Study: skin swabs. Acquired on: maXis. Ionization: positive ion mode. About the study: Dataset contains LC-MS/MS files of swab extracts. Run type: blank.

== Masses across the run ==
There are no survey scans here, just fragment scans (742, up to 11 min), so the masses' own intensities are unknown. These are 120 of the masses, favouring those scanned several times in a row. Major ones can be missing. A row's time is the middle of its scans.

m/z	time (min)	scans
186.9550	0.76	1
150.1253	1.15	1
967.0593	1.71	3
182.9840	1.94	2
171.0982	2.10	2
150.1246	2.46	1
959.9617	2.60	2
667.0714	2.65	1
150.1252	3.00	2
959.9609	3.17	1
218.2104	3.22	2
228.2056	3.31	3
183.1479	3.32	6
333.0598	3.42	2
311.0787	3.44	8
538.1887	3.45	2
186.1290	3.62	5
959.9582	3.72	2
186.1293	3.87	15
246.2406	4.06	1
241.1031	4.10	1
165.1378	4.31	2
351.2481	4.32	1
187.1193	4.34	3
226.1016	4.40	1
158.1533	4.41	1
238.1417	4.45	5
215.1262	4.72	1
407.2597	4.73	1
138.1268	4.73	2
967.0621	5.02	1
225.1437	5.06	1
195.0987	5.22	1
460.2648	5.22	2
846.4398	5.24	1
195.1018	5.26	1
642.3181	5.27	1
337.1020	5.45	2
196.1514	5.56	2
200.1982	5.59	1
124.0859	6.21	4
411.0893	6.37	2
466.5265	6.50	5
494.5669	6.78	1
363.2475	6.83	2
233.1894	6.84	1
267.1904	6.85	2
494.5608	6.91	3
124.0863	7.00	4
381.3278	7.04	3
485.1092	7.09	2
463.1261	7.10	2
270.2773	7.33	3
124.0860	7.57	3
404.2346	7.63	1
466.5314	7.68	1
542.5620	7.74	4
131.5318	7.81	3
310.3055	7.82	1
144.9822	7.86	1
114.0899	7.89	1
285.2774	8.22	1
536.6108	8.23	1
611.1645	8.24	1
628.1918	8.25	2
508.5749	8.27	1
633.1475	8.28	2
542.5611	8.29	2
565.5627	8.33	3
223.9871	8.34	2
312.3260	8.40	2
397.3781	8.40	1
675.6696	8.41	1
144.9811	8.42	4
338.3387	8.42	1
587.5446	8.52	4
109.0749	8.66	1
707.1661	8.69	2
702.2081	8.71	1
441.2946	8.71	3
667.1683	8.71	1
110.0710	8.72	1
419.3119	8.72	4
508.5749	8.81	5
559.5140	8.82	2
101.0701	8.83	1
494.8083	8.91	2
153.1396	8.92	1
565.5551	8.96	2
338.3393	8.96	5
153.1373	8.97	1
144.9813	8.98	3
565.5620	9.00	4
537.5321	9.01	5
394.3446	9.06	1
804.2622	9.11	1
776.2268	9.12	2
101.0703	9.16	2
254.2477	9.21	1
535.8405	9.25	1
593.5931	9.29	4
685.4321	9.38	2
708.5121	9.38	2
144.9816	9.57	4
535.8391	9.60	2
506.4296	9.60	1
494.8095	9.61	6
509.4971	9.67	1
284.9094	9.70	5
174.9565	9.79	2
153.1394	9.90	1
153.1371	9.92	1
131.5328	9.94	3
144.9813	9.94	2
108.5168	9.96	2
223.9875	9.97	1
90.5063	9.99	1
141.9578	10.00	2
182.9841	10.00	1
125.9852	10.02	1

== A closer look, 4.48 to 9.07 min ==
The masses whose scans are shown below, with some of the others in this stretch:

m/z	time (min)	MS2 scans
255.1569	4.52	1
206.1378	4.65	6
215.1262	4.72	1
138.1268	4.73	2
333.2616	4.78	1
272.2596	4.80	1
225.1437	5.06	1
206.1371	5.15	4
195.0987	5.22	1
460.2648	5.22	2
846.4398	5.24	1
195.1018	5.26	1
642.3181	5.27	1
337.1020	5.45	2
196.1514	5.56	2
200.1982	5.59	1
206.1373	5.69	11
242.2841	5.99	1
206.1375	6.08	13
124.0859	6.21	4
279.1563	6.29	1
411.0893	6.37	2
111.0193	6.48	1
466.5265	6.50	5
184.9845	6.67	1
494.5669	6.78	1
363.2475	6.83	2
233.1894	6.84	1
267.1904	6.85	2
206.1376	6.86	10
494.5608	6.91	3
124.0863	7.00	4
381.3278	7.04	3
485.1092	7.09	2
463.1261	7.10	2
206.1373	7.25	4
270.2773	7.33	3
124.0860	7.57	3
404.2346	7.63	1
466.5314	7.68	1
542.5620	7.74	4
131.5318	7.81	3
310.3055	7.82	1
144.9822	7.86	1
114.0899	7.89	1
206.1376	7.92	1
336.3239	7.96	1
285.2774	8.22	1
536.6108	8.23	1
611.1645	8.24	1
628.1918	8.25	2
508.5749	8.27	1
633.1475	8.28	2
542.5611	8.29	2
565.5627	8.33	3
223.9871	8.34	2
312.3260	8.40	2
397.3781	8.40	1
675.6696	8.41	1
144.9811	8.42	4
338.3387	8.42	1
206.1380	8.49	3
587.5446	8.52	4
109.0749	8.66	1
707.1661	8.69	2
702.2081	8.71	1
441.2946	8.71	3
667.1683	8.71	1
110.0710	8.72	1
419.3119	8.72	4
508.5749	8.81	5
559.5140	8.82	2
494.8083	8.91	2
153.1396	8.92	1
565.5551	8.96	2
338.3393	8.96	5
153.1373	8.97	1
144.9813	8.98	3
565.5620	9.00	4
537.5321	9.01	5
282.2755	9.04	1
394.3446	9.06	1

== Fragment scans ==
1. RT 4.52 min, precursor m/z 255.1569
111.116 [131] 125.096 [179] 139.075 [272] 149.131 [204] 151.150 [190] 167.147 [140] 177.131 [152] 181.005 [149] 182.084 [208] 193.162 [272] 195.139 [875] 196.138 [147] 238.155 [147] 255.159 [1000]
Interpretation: C14H23O4+; most likely C14H22O4 as [M+H]+. No structure assigned. This scan alone may not settle the call.
Annotated peaks:
  111.116: C8H15+
  125.096: C8H13O+
  139.075: C8H11O2+
  149.131: C11H17+
  195.139: C12H19O2+ (loss of C2H4O2)
  255.159: precursor

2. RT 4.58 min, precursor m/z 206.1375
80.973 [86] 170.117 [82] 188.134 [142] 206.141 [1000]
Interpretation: Composition C9H20NO4+; not identified further. This scan alone may not settle the call.

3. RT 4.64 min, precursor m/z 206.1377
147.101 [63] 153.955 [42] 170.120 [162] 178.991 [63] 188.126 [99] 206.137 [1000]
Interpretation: Tentative composition C9H20NO4+.

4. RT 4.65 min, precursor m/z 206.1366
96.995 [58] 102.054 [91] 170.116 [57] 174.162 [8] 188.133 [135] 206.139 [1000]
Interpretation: Tentative composition C9H20NO4+.

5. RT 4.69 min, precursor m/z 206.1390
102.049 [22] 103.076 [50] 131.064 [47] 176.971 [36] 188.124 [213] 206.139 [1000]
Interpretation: Tentative composition C9H20NO4+.

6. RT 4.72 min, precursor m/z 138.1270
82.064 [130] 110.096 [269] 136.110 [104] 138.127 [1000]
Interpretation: C9H16N+; most likely C9H15N as [M+H]+. No structure assigned.
Annotated peaks:
  82.064: C5H8N+ (loss of C4H8)
  110.096: C7H12N+ (loss of C2H4)
  138.127: precursor
Candidates for C9H15N [M+H]+, with the chance of each:
  4-ethenyl-1-azabicyclo[2.2.2]octane, C=CC12CCN(CC1)CC2 13%
  5-butan-2-yl-2,3-dihydropyridine, CCC(C)C1=CCCN=C1 4%
  2-but-3-enylidene-1-methylpyrrolidine, C=CCC=C1CCCN1C 3%
  none of these 80%

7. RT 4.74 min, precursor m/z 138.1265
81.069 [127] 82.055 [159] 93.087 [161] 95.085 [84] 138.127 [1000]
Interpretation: Tentative composition C9H16N+. This scan alone may not settle the call.

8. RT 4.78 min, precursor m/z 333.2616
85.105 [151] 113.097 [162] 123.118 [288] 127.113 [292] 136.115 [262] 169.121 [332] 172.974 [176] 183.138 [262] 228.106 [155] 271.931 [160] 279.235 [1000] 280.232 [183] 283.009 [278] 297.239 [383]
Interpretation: Tentative composition C18H37O5+. This scan alone may not settle the call.
Annotated peaks:
  113.097: C7H13O+
  123.118: C9H15+
  127.113: C8H15O+
  169.121: C10H17O2+
  183.138: C11H19O2+
  279.235: C18H31O2+ (loss of 3 H2O)
  297.239: C18H33O3+ (loss of 2 H2O)
Candidates for C18H36O5 [M+H]+, with the chance of each:
  9,10,13-trihydroxystearic acid, CCCCCC(O)CCC(O)C(O)CCCCCCCC(=O)O 7%
  9,10,12-trihydroxyoctadecanoic acid, CCCCCCC(O)CC(O)C(O)CCCCCCCC(=O)O 5%
  Isophloionolic acid, O=C(O)CCCCCCCC(O)C(O)CCCCCCCCO 5%
  11,12,13-trihydroxyoctadecanoic acid, CCCCCC(O)C(O)C(O)CCCCCCCCCC(=O)O 3%
  none of these 80%

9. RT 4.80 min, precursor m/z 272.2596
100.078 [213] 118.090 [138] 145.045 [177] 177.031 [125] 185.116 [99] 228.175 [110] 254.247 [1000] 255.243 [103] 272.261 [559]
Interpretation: Tentative composition C16H34NO2+. This scan alone may not settle the call.
Annotated peaks:
  254.247: C16H32NO+ (loss of H2O)
  272.261: precursor
Candidates for C16H33NO2 [M+H]+, with the chance of each:
  3-dehydrohexadecasphinganine, CCCCCCCCCCCCCC(=O)C(N)CO 12%
  none of these 88%

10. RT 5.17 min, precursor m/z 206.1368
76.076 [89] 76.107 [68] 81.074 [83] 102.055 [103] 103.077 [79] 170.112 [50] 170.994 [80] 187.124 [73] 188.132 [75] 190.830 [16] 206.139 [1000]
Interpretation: [M+H]+ of C9H19NO4; best candidate, uncertain: Dexpanthenol, CC(C)(CO)C(O)C(=O)NCCCO.

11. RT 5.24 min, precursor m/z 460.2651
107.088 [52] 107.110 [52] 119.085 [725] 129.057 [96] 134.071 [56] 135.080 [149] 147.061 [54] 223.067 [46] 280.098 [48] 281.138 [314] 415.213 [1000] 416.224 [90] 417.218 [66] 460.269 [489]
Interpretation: Tentative composition C26H38NO6+.
Annotated peaks:
  119.085: C9H11+
  135.080: C9H11O+
  281.138: C15H21O5+
  415.213: C24H31O6+ (loss of C2H7N)
  460.269: precursor

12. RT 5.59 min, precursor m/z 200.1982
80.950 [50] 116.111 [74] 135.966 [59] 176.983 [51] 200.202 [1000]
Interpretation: Tentative composition C12H26NO+. This scan alone may not settle the call.

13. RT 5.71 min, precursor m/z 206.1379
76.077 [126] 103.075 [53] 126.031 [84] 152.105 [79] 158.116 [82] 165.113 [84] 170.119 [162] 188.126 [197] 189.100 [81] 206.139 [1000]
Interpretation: Composition C9H20NO4+; not identified further. Class: Fatty Acyls.
Annotated peaks:
  76.077: C3H10NO+
  103.075: C5H11O2+
  152.105: C9H14NO+ (loss of 3 H2O)
  158.116: C8H16NO2+ (loss of CH4O2)
  165.113: C7H17O4+ (loss of C2H3N)
  188.126: C9H18NO3+ (loss of H2O)
  206.139: precursor

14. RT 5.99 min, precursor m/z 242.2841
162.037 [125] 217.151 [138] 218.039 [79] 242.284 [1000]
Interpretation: Composition C16H36N+; not identified further.

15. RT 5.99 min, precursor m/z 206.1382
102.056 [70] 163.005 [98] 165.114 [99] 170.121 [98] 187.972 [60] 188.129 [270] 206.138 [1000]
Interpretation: Composition C9H20NO4+; not identified further. Class: Fatty Acyls.
Annotated peaks:
  102.056: C4H8NO2+
  165.114: C7H17O4+ (loss of C2H3N)
  188.129: C9H18NO3+ (loss of H2O)
  206.138: precursor

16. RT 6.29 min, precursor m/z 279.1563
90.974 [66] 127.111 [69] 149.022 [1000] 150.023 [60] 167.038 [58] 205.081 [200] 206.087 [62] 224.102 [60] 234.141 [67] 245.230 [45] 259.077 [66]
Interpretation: Tentative composition C16H23O4+. Class: Benzene and substituted derivatives.
Annotated peaks:
  127.111: C8H15O+
  149.022: C8H5O3+

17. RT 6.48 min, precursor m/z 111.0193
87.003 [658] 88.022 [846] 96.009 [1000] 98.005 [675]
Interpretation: Tentative composition C4H3N2O2+.

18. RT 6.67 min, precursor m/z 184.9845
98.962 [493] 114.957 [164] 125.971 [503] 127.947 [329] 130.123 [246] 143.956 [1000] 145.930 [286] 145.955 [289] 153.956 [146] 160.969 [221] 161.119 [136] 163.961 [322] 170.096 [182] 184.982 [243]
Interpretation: Likely inorganic or metal-containing ion. This scan alone may not settle the call.

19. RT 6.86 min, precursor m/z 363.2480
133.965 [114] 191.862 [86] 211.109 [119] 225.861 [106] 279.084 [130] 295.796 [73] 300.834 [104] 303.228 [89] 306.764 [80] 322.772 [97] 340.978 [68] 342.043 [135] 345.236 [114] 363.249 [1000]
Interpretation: Losses from the precursor: H2O to 345.236, C2H4O2 to 303.228. No formula scored well. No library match.

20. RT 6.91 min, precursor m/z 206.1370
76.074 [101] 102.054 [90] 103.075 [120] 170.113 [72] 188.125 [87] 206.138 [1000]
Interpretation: Tentative: Dexpanthenol (C9H19NO4, [M+H]+), CC(C)(CO)C(O)C(=O)NCCCO, or a close isomer. (Lipids and lipid-like molecules / Fatty Acyls).
Annotated peaks:
  76.074: C3H10NO+
  102.054: C4H8NO2+
  103.075: C5H11O2+
  206.138: precursor

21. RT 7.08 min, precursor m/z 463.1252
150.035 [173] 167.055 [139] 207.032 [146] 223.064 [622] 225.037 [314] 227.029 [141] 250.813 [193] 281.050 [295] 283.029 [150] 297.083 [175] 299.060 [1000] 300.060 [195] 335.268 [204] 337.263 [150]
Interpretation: No formula scored well. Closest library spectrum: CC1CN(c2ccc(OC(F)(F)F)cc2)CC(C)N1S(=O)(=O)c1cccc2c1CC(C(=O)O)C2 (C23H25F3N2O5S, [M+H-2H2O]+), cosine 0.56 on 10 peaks; too weak to name it.

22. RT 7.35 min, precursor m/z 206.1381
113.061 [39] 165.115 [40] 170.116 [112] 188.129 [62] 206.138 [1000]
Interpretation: Composition C9H20NO4+; not identified further.
Annotated peaks:
  113.061: C6H9O2+
  170.116: C9H16NO2+ (loss of 2 H2O)
  188.129: C9H18NO3+ (loss of H2O)
  206.138: precursor

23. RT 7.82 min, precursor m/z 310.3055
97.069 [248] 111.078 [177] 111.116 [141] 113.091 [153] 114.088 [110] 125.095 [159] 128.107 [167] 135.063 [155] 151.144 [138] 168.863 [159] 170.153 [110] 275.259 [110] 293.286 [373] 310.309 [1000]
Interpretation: No formula scored well. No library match.

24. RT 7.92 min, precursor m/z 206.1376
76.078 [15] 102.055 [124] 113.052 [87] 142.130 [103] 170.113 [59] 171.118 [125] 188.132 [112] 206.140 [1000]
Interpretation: Composition C9H20NO4+; not identified further. This scan alone may not settle the call.

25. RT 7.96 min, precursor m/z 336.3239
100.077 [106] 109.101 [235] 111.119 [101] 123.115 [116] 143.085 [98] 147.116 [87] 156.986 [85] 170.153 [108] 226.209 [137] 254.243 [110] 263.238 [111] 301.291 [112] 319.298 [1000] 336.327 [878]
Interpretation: Tentative composition C22H42NO+. The call may need more than this one scan.
Annotated peaks:
  100.077: C5H10NO+
  109.101: C8H13+
  123.115: C9H15+
  147.116: C11H15+
  170.153: C10H20NO+
  263.238: C18H31O+ (loss of C4H11N)
  301.291: C22H37+ (loss of H2O + NH3)
  319.298: C22H39O+ (loss of NH3)
  336.327: precursor

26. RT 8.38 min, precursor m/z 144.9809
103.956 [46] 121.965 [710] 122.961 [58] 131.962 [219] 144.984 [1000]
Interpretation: Likely inorganic or metal-containing ion.

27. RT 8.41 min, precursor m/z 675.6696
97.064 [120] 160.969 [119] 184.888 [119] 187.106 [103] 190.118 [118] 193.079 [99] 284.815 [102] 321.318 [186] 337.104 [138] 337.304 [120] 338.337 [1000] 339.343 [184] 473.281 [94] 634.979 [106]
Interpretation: Tentative composition C44H87N2O2+. This scan alone may not settle the call. Some main peaks are unassigned, so the spectrum may be mixed.

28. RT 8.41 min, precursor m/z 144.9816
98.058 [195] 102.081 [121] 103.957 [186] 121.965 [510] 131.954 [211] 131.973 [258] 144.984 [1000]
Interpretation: Tentative composition C5H2N2NaS+. This scan alone may not settle the call. Some main peaks are unassigned, so the spectrum may be mixed.

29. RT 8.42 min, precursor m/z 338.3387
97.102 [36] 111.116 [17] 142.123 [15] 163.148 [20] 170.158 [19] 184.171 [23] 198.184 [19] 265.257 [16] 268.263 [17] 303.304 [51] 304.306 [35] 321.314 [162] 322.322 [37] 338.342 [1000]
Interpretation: A weak lead: FA 22:1 amide, C22H43NO, [M+H]+.
Annotated peaks:
  97.102: C7H13+
  111.116: C8H15+
  142.123: C8H16NO+
  163.148: C12H19+
  184.171: C11H22NO+
  198.184: C12H24NO+
  268.263: C17H34NO+ (loss of C5H10)
  303.304: C22H39+ (loss of H2O + NH3)
  321.314: C22H41O+ (loss of NH3)
  338.342: precursor

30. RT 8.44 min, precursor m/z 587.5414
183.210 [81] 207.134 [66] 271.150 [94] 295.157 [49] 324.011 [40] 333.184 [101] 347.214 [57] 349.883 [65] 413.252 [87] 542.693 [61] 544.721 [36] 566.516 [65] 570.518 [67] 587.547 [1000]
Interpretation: Tentative composition C36H72N2NaO2+. Another ion of the same compound would help confirm this.

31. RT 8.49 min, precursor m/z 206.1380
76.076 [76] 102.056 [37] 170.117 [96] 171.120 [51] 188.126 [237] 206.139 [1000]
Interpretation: [M+H]+ of C9H19NO4: Dexpanthenol, CC(C)(CO)C(O)C(=O)NCCCO. Class: Fatty Acyls.
Annotated peaks:
  76.076: C3H10NO+
  102.056: C4H8NO2+ from *C(=O)NCCCO
  170.117: C9H16NO2+ (loss of 2 H2O)
  188.126: C9H18NO3+ (loss of H2O)
  206.139: precursor
Candidates for C9H19NO4 [M+H]+, with the chance of each:
  Dexpanthenol, CC(C)(CO)C(O)C(=O)NCCCO 92%
  none of these 8%

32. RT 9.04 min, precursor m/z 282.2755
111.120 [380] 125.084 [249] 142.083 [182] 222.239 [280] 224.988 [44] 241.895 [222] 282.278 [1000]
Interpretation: Tentative composition C18H36NO+. This scan alone may not settle the call.

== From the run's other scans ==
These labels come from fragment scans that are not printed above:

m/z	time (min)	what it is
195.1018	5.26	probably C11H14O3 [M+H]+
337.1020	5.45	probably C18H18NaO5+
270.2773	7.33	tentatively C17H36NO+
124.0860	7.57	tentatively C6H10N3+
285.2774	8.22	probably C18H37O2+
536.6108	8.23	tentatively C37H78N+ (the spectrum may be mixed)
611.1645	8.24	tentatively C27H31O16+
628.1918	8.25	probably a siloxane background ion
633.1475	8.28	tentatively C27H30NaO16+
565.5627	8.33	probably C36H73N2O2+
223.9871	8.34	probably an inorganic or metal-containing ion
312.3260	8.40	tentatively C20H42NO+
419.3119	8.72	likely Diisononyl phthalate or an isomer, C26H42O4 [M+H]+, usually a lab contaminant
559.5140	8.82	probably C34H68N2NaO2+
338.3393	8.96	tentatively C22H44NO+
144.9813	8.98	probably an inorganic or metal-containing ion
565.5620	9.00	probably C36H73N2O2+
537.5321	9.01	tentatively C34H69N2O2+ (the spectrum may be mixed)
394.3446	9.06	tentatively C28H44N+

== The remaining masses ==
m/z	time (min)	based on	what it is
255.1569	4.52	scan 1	probably C14H22O4 [M+H]+
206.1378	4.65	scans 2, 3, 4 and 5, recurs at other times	probably C9H20NO4+ (perhaps background, or a peak's tail)
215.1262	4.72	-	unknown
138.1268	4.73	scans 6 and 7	probably C9H15N [M+H]+
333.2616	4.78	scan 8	tentatively C18H37O5+
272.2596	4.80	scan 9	tentatively C16H34NO2+
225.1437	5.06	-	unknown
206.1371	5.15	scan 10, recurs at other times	tentatively Dexpanthenol, C9H19NO4 [M+H]+ (perhaps background, or a peak's tail)
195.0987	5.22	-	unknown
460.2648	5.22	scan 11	tentatively C26H38NO6+
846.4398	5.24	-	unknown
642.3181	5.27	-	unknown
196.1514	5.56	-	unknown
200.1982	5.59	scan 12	tentatively C12H26NO+
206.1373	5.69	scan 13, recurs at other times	C9H20NO4+ (perhaps background, or a peak's tail)
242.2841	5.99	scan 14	probably C16H36N+
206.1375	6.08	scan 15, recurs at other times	C9H20NO4+ (perhaps background, or a peak's tail)
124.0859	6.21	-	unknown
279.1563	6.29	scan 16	tentatively C16H23O4+
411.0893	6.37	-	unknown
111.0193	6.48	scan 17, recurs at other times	tentatively C4H3N2O2+ (perhaps background, or a peak's tail)
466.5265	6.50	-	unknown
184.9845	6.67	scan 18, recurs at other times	probably an inorganic or metal-containing ion (perhaps background, or a peak's tail)
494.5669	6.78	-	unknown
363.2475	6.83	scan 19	unknown
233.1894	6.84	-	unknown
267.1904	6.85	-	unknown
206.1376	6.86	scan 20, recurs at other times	tentatively Dexpanthenol or an isomer, C9H19NO4 [M+H]+ (perhaps background, or a peak's tail)
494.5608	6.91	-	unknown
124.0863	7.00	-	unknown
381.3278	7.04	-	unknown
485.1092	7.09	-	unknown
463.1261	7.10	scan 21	unknown
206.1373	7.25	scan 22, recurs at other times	C9H20NO4+ (perhaps background, or a peak's tail)
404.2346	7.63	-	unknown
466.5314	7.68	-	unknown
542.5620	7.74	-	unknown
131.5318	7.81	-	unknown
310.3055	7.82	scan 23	unknown
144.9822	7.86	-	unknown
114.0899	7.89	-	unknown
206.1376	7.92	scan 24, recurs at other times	probably C9H20NO4+ (perhaps background, or a peak's tail)
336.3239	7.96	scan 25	tentatively C22H42NO+
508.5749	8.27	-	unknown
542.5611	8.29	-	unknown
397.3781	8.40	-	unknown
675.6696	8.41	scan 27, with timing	probably [2M+H]+ of the molecule that gives 338.3387 (tentatively FA 22:1 amide), usually a lab contaminant
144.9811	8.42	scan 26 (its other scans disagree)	probably an inorganic or metal-containing ion
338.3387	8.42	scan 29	tentatively FA 22:1 amide, C22H43NO [M+H]+, usually a lab contaminant
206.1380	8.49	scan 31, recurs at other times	Dexpanthenol, C9H19NO4 [M+H]+ (perhaps background, or a peak's tail)
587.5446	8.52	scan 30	tentatively C36H72N2NaO2+
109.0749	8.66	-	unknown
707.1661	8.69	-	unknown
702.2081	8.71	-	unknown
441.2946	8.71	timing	probably [M+Na]+ of the molecule that gives 419.3119 (likely Diisononyl phthalate or an isomer), usually a lab contaminant
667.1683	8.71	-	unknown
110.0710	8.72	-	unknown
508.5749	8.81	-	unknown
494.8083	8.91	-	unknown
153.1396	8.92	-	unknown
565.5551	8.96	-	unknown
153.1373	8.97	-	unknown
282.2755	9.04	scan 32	tentatively C18H36NO+

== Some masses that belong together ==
- At 8.42 min, 2 masses probably come from one molecule, tentatively FA 22:1 amide (C22H43NO), usually a lab contaminant: 338.3387 [M+H]+ and 675.6696 [2M+H]+.
- At 8.72 min, 2 masses probably come from one molecule, likely Diisononyl phthalate or an isomer (C26H42O4), usually a lab contaminant: 419.3119 [M+H]+ and 441.2946 [M+Na]+.